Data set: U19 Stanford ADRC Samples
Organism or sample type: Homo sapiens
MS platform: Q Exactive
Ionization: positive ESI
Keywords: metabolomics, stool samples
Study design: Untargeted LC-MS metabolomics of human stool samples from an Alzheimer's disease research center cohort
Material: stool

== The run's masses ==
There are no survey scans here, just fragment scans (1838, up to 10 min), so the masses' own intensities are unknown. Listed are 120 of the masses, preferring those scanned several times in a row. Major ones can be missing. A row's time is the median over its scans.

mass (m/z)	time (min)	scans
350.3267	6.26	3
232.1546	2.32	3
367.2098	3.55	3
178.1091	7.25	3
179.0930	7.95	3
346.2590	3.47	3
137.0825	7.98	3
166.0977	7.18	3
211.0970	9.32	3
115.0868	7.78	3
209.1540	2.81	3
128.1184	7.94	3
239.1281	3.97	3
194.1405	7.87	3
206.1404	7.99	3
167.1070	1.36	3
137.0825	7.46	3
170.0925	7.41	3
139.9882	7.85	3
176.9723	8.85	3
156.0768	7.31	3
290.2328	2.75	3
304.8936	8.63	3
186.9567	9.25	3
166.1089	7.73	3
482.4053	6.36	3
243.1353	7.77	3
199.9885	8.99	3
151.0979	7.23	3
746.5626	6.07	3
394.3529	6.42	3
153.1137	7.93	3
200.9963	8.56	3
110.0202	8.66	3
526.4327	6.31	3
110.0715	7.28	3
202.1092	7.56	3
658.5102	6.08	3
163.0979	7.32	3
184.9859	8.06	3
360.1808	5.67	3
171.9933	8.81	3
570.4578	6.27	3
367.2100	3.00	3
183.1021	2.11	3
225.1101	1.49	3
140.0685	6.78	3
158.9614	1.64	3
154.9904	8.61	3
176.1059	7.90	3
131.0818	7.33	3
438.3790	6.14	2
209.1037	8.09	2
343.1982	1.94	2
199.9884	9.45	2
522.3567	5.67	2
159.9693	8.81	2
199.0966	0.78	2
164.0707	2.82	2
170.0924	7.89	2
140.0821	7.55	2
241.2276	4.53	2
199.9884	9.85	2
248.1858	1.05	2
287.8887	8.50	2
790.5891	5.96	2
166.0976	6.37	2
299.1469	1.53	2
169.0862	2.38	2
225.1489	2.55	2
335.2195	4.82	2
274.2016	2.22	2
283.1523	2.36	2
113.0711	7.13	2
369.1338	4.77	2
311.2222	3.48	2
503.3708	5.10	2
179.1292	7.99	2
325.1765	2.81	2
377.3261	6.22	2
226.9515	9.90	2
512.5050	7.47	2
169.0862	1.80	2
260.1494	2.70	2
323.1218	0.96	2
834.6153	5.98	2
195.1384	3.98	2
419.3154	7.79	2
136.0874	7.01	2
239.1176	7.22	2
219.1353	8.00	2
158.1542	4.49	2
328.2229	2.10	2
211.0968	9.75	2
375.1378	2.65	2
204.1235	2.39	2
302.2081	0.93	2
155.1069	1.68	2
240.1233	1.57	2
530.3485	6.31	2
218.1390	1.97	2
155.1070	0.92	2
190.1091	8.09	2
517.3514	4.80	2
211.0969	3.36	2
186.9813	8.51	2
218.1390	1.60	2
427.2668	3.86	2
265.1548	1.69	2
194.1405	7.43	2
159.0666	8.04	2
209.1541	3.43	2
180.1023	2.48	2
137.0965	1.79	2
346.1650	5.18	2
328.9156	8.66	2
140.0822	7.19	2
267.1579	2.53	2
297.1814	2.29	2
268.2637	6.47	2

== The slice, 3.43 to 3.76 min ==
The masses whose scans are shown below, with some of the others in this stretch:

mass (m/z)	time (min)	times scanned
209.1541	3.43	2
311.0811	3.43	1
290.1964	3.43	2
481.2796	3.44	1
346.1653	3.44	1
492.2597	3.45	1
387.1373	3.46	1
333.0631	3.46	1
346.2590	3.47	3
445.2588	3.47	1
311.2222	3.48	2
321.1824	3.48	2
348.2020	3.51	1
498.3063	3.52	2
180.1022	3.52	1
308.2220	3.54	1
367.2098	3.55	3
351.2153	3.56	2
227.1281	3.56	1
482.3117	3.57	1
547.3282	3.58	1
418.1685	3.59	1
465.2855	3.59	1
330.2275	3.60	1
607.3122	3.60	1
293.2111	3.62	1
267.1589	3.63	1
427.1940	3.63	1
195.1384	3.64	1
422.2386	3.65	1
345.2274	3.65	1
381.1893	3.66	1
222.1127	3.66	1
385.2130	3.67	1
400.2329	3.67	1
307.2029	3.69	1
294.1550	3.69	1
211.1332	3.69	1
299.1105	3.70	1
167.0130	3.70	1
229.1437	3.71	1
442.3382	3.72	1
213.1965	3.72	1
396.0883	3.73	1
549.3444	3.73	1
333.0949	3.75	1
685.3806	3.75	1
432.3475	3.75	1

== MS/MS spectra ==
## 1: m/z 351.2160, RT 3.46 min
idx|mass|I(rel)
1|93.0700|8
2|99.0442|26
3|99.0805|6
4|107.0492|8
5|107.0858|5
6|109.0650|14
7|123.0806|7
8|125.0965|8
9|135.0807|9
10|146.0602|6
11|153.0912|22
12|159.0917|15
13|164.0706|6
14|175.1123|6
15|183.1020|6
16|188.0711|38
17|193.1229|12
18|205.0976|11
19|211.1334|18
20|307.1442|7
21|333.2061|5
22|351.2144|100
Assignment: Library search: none. No formula scored well. Precursor loses H2O to 333.2061. Low-mass fragments fit 159.0917 C10H11N2+, 135.0807 C9H11O+, 109.0650 C7H9O+, 107.0492 C7H7O+, 99.0442 C5H7O2+.

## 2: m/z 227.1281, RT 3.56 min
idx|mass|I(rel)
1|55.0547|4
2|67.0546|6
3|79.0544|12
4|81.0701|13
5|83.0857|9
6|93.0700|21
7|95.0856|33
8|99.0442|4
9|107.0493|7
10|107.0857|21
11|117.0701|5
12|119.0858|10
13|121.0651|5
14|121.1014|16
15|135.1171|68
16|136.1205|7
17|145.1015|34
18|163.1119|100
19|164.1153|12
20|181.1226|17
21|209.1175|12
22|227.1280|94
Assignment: Assigned ions: 163.1119 C11H15O+, 145.1015 C11H13+, 135.1171 C10H15+, 107.0857 C8H11+, 95.0856 C7H11+, 93.0700 C7H9+. Composition C12H19O4+; not identified further. (p = 1.00)

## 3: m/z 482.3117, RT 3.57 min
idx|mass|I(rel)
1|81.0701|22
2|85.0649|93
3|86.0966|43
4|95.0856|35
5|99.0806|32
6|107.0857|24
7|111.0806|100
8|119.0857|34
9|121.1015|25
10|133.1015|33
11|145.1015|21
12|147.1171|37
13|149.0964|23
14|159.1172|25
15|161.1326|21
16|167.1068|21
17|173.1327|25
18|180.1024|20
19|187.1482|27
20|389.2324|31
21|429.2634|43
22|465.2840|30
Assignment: Assigned product ions: 429.2634 C26H37O5+, 147.1171 C11H15+, 119.0857 C9H11+, 111.0806 C7H11O+, 95.0856 C7H11+, 85.0649 C5H9O+. Composition C26H44NO7+; not identified further. (p = 1.00)

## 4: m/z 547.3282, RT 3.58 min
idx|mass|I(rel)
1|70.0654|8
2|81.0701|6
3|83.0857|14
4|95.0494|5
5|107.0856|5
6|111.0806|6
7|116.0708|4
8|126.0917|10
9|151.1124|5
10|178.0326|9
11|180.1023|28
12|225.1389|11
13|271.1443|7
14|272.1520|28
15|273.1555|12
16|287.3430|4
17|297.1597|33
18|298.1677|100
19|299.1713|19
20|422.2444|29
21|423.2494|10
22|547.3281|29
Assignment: Ion formula probably C32H43N4O4+. This scan alone may not settle the call. (p = 0.72)

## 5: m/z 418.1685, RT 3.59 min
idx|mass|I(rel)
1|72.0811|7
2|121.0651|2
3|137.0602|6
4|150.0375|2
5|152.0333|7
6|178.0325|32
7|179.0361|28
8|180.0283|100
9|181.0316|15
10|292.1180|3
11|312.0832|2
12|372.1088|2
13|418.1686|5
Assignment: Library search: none. No formula scored well. Low-mass fragments fit 137.0602 C8H9O2+, 72.0811 C4H10N+.

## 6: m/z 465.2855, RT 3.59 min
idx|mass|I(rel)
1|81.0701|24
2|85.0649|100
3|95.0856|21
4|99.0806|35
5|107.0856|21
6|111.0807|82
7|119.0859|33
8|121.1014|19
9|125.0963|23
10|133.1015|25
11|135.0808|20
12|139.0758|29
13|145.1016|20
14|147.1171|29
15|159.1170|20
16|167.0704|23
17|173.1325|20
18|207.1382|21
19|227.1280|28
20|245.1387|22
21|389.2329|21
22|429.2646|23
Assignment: Assigned product ions: 111.0807 C7H11O+, 99.0806 C6H11O+, 85.0649 C5H9O+. Composition C26H41O7+; not identified further. (p = 0.99)

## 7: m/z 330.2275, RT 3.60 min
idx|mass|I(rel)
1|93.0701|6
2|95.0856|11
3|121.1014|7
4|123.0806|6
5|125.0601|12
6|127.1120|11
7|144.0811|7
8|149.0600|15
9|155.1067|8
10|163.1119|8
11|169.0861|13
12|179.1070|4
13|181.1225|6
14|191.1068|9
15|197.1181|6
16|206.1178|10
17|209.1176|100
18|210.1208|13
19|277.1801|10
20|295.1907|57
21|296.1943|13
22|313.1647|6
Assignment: Assigned ions: 295.1907 C17H27O4+, 169.0861 C9H13O3+, 149.0600 C9H9O2+, 125.0601 C7H9O2+. Ion C17H32NO5+, likely [M+NH4]+ of C17H28O5; structure open. Much of the strong signal is not assigned to this ion.

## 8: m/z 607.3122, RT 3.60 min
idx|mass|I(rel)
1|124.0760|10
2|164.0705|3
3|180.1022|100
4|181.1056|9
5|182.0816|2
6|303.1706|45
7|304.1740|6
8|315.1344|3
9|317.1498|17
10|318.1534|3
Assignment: Peaks explained: 317.1498 C17H21N2O4+, 303.1706 C17H23N2O3+, 180.1022 C10H14NO2+, 124.0760 C7H10NO+. Ion formula probably C33H43N4O7+. (p = 0.89)

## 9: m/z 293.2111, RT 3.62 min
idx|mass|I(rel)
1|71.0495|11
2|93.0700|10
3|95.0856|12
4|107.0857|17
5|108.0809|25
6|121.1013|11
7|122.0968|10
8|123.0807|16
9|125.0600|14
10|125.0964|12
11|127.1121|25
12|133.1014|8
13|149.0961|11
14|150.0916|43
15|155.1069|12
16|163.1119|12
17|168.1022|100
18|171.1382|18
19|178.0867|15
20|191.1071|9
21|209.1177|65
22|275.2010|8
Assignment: Assigned ions: 209.1177 C12H17O3+, 171.1382 C10H19O2+, 127.1121 C8H15O+, 107.0857 C8H11+. Ion C18H29O3+, likely [M+H]+ of C18H28O3; structure open. (p = 0.76)

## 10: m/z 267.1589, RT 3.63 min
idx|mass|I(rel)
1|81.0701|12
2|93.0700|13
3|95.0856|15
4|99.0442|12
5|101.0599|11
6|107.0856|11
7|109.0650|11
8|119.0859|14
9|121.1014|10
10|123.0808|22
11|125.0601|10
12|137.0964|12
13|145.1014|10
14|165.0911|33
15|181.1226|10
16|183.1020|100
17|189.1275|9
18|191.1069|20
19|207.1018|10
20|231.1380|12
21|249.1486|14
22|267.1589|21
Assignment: Fragments: 191.1069 C12H15O2+, 183.1020 C10H15O3+, 165.0911 C10H13O2+, 123.0808 C8H11O+. Composition C15H23O4+; not identified further. (p = 1.00)

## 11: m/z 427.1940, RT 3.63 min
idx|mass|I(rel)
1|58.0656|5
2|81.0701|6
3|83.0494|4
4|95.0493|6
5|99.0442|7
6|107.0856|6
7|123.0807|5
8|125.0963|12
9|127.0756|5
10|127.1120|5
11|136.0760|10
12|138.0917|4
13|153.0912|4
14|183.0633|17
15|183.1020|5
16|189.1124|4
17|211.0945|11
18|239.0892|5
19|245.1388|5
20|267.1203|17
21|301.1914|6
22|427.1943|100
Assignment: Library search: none. No formula scored well. Low-mass fragments fit 136.0760 C8H10NO+, 125.0963 C8H13O+, 107.0856 C8H11+, 99.0442 C5H7O2+, 81.0701 C6H9+.

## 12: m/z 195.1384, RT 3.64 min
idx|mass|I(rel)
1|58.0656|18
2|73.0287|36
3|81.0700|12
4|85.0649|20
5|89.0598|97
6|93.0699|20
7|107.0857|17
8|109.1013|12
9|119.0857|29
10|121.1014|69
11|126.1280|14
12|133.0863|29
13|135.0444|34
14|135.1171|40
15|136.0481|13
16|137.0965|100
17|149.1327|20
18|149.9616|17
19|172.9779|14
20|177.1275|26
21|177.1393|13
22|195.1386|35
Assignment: Assigned ions: 177.1275 C12H17O+, 137.0965 C9H13O+, 135.1171 C10H15+, 121.1014 C9H13+, 119.0857 C9H11+, 73.0287 C3H5O2+. Composition C12H19O2+; not identified further. (p = 1.00)

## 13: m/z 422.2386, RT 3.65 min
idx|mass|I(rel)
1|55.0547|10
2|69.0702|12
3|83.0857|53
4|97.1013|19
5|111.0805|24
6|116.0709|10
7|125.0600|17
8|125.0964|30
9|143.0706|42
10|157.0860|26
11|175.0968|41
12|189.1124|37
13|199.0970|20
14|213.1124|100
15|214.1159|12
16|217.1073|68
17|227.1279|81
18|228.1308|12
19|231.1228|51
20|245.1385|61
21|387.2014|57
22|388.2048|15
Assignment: Assigned ions: 227.1279 C12H19O4+, 217.1073 C10H17O5+, 213.1124 C11H17O4+. Ion formula probably C19H36NO9+.

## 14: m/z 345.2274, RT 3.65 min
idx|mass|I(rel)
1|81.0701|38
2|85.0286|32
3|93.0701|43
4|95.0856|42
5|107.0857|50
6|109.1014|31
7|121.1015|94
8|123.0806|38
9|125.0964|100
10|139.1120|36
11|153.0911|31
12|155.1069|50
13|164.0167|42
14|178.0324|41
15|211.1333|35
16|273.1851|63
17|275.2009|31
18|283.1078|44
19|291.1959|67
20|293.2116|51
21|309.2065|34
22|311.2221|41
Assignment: Assigned ions: 125.0964 C8H13O+, 121.1015 C9H13+. Composition C18H33O6+; not identified further. (p = 0.99)

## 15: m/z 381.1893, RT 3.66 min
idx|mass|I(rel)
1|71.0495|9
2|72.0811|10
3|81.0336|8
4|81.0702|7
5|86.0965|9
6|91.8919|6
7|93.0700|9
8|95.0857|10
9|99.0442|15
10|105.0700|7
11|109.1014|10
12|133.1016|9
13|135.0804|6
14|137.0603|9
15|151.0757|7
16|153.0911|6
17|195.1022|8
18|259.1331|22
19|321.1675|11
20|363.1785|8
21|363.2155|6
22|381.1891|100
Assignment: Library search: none. No formula scored well. Precursor loses H2O to 363.1785, C2H4O2 to 321.1675. Low-mass fragments fit 133.1016 C10H13+, 109.1014 C8H13+, 99.0442 C5H7O2+, 95.0857 C7H11+, 72.0811 C4H10N+.

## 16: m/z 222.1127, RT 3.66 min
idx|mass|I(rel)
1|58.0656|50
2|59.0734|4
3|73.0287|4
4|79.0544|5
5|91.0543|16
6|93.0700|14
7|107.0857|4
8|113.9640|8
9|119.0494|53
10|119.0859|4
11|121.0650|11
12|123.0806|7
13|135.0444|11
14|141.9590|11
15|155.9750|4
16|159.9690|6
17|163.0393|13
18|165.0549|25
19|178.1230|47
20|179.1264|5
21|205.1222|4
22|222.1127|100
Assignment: Fragments: 119.0494 C8H7O+, 58.0656 C3H8N+. Composition C12H16NO3+; not identified further. (p = 1.00)

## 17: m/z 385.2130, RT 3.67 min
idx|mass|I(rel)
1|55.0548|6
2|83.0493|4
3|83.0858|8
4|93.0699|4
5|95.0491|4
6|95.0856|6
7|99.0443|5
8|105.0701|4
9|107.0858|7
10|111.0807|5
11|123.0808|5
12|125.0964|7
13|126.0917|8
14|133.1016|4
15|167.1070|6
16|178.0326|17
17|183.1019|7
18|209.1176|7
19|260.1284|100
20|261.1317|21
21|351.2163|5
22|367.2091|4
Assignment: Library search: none. Formula candidates: C22H29N2O4+ 0.31. Low-mass fragments fit 126.0917 C7H12NO+, 125.0964 C8H13O+, 107.0858 C8H11+, 95.0856 C7H11+, 83.0858 C6H11+.

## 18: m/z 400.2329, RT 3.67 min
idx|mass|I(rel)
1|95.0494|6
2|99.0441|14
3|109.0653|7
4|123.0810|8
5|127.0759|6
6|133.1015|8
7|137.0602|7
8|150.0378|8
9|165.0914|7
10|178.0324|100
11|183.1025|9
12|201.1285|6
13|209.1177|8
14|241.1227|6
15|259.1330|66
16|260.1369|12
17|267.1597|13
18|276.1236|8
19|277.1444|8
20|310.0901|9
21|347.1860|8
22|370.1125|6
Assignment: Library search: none. No formula scored well. Low-mass fragments fit 137.0602 C8H9O2+, 133.1015 C10H13+, 123.0810 C8H11O+, 109.0653 C7H9O+, 99.0441 C5H7O2+.

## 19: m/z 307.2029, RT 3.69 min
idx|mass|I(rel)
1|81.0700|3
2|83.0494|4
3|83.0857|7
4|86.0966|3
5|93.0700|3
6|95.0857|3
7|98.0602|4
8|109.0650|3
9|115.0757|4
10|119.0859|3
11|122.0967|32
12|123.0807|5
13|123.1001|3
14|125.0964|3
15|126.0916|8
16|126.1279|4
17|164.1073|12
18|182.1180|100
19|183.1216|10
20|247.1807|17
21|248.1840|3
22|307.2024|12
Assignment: Assigned ions: 247.1807 C15H23N2O+, 182.1180 C10H16NO2+, 122.0967 C8H12N+. Ion formula probably C17H27N2O3+. (p = 0.51)

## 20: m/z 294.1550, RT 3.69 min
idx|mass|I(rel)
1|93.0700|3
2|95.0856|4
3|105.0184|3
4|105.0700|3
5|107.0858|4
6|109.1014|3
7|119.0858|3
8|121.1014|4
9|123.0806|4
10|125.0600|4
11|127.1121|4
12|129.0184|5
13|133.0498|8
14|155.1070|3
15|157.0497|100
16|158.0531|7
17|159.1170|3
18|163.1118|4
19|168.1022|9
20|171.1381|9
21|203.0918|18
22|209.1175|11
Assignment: Peaks explained: 203.0918 C9H15O5+, 171.1381 C10H19O2+, 168.1022 C9H14NO2+, 157.0497 C7H9O4+, 133.0498 C5H9O4+, 129.0184 C5H5O4+. [M+NH4]+ of C12H20O7; a weak lead is Triethyl citrate, CCOC(=O)CC(O)(CC(=O)OCC)C(=O)OCC or something close to it. (p = 0.62).
Candidates for C12H20O7 [M+NH4]+, with the chance of each: Triethyl citrate, CCOC(=O)CC(O)(CC(=O)OCC)C(=O)OCC, p=26%; none of these, p=74%

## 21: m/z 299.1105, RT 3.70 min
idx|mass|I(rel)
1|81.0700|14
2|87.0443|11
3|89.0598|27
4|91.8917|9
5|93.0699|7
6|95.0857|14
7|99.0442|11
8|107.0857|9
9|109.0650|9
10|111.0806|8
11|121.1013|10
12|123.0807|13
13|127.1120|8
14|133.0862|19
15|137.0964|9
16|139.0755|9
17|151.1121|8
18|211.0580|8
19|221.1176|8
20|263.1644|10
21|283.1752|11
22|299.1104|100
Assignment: Comes out with scan 20, and together they fit one molecule, C12H20O7, as [M+NH4]+ there and [M+Na]+ here. [M+Na]+ of C12H20O7; a weak lead is Triethyl citrate, CCOC(=O)CC(O)(CC(=O)OCC)C(=O)OCC or something close to it. This scan alone may not settle the call. (p = 0.57).
Candidates for C12H20O7 [M+Na]+, with the chance of each: Triethyl citrate, CCOC(=O)CC(O)(CC(=O)OCC)C(=O)OCC, p=35%; none of these, p=65%

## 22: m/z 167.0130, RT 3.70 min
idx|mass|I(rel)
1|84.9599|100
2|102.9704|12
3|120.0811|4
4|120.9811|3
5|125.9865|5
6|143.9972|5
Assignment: Reads as inorganic or metal-containing ion. (p = 0.80)

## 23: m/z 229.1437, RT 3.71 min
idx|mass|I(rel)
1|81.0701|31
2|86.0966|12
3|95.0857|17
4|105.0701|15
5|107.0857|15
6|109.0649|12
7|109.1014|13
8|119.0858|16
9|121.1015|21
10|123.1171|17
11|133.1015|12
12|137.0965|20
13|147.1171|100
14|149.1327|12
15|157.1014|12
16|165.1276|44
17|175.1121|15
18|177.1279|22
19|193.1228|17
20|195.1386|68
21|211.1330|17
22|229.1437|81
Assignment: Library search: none. No formula scored well. Precursor loses H2O to 211.1330, 2 H2O to 193.1228, 3 H2O to 175.1121, CH2O2 + H2O to 165.1276. Low-mass fragments fit 165.1276 C11H17O+, 137.0965 C9H13O+, 121.1015 C9H13+, 95.0857 C7H11+, 81.0701 C6H9+.

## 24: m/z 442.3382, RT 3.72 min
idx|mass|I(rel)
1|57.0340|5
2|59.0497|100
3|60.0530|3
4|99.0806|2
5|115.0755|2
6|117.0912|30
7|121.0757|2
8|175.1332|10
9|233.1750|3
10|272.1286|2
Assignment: Assigned product ions: 117.0912 C6H13O2+, 59.0497 C3H7O+. Likely PPG (7), CC(O)COC(C)COC(C)COC(C)COC(C)COC(C)COC(C)CO (C21H44O8, [M+NH4]+). (p = 0.85). Class: Organooxygen compounds.
Candidates for C21H44O8 [M+NH4]+, with the chance of each: PPG (7), CC(O)COC(C)COC(C)COC(C)COC(C)COC(C)COC(C)CO, p=85%; CC(O)COCC(C)OCC(C)OCC(C)OCC(C)OCC(C)OCC(C)O, p=3%; none of these, p=12%

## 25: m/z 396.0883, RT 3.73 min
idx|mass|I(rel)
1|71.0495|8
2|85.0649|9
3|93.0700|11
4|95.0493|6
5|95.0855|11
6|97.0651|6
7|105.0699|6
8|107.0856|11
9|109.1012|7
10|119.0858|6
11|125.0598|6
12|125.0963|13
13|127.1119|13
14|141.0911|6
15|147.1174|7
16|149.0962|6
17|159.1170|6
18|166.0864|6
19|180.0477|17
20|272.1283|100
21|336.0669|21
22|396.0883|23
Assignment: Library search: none. Formula candidates: C19H19NNaO5S+ 0.22. Precursor loses C2H4O2 to 336.0669. Low-mass fragments fit 127.1119 C8H15O+, 125.0963 C8H13O+, 107.0856 C8H11+, 95.0855 C7H11+, 93.0700 C7H9+.

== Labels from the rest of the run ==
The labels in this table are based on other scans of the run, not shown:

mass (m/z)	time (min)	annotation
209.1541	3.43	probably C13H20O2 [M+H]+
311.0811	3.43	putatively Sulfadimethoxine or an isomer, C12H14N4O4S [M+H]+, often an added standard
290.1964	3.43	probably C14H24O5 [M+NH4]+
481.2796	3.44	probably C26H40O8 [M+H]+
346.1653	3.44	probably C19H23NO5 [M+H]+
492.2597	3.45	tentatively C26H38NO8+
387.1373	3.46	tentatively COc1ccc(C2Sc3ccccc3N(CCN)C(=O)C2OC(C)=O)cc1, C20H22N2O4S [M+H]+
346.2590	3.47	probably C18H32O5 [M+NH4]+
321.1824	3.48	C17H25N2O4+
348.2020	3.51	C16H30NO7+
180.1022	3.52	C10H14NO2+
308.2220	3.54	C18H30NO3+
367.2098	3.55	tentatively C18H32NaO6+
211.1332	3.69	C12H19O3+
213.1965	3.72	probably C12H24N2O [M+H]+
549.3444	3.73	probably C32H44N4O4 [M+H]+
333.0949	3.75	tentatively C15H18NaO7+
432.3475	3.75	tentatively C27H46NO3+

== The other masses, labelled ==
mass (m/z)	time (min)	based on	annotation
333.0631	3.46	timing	probably [M+Na]+ of the molecule that gives 311.0811 (putatively Sulfadimethoxine or an isomer), often an added standard
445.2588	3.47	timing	probably [M+H-2H2O]+ of the molecule that gives 481.2796 (C26H40O8)
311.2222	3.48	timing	probably [M+H-H2O]+ of the molecule that gives 346.2590 (C18H32O5)
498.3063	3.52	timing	probably [M+NH4]+ of the molecule that gives 481.2796 (C26H40O8)
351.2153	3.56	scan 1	unknown
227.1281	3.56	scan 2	C12H19O4+
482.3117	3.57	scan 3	C26H44NO7+
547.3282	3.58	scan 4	tentatively C32H43N4O4+
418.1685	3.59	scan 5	unknown
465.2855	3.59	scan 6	C26H41O7+
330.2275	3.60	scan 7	probably C17H28O5 [M+NH4]+ (the spectrum may be mixed)
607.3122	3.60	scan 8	tentatively C33H43N4O7+
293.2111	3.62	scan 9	probably C18H28O3 [M+H]+
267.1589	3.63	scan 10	C15H23O4+
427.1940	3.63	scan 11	unknown
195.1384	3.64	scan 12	C12H19O2+
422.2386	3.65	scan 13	tentatively C19H36NO9+
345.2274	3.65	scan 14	C18H33O6+
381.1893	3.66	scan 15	unknown
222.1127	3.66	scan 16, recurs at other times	C12H16NO3+ (perhaps background, or a peak's tail)
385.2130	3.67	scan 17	unknown
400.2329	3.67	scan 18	unknown
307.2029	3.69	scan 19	tentatively C17H27N2O3+
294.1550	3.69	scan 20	tentatively Triethyl citrate or an isomer, C12H20O7 [M+NH4]+, usually a lab contaminant
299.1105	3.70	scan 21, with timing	probably [M+Na]+ of the molecule that gives 294.1550 (tentatively Triethyl citrate or an isomer), usually a lab contaminant
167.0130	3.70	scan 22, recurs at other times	probably an inorganic or metal-containing ion (perhaps background, or a peak's tail)
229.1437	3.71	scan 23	unknown
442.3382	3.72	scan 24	likely PPG (7), C21H44O8 [M+NH4]+, usually a lab contaminant
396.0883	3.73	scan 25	unknown
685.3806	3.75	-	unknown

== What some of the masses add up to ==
- At 3.43 min, 2 masses probably come from one molecule, putatively Sulfadimethoxine or an isomer (C12H14N4O4S), often an added standard: 311.0811 [M+H]+ and 333.0631 [M+Na]+.
- At 3.44 min, 3 masses probably come from one molecule, C26H40O8: 481.2796 [M+H]+, 498.3063 [M+NH4]+ and 445.2588 [M+H-2H2O]+.
- At 3.47 min, 2 masses probably come from one molecule, C18H32O5: 346.2590 [M+NH4]+ and 311.2222 [M+H-H2O]+.
- At 3.69 min, 2 masses probably come from one molecule, tentatively Triethyl citrate or an isomer (C12H20O7), usually a lab contaminant: 294.1550 [M+NH4]+ and 299.1105 [M+Na]+.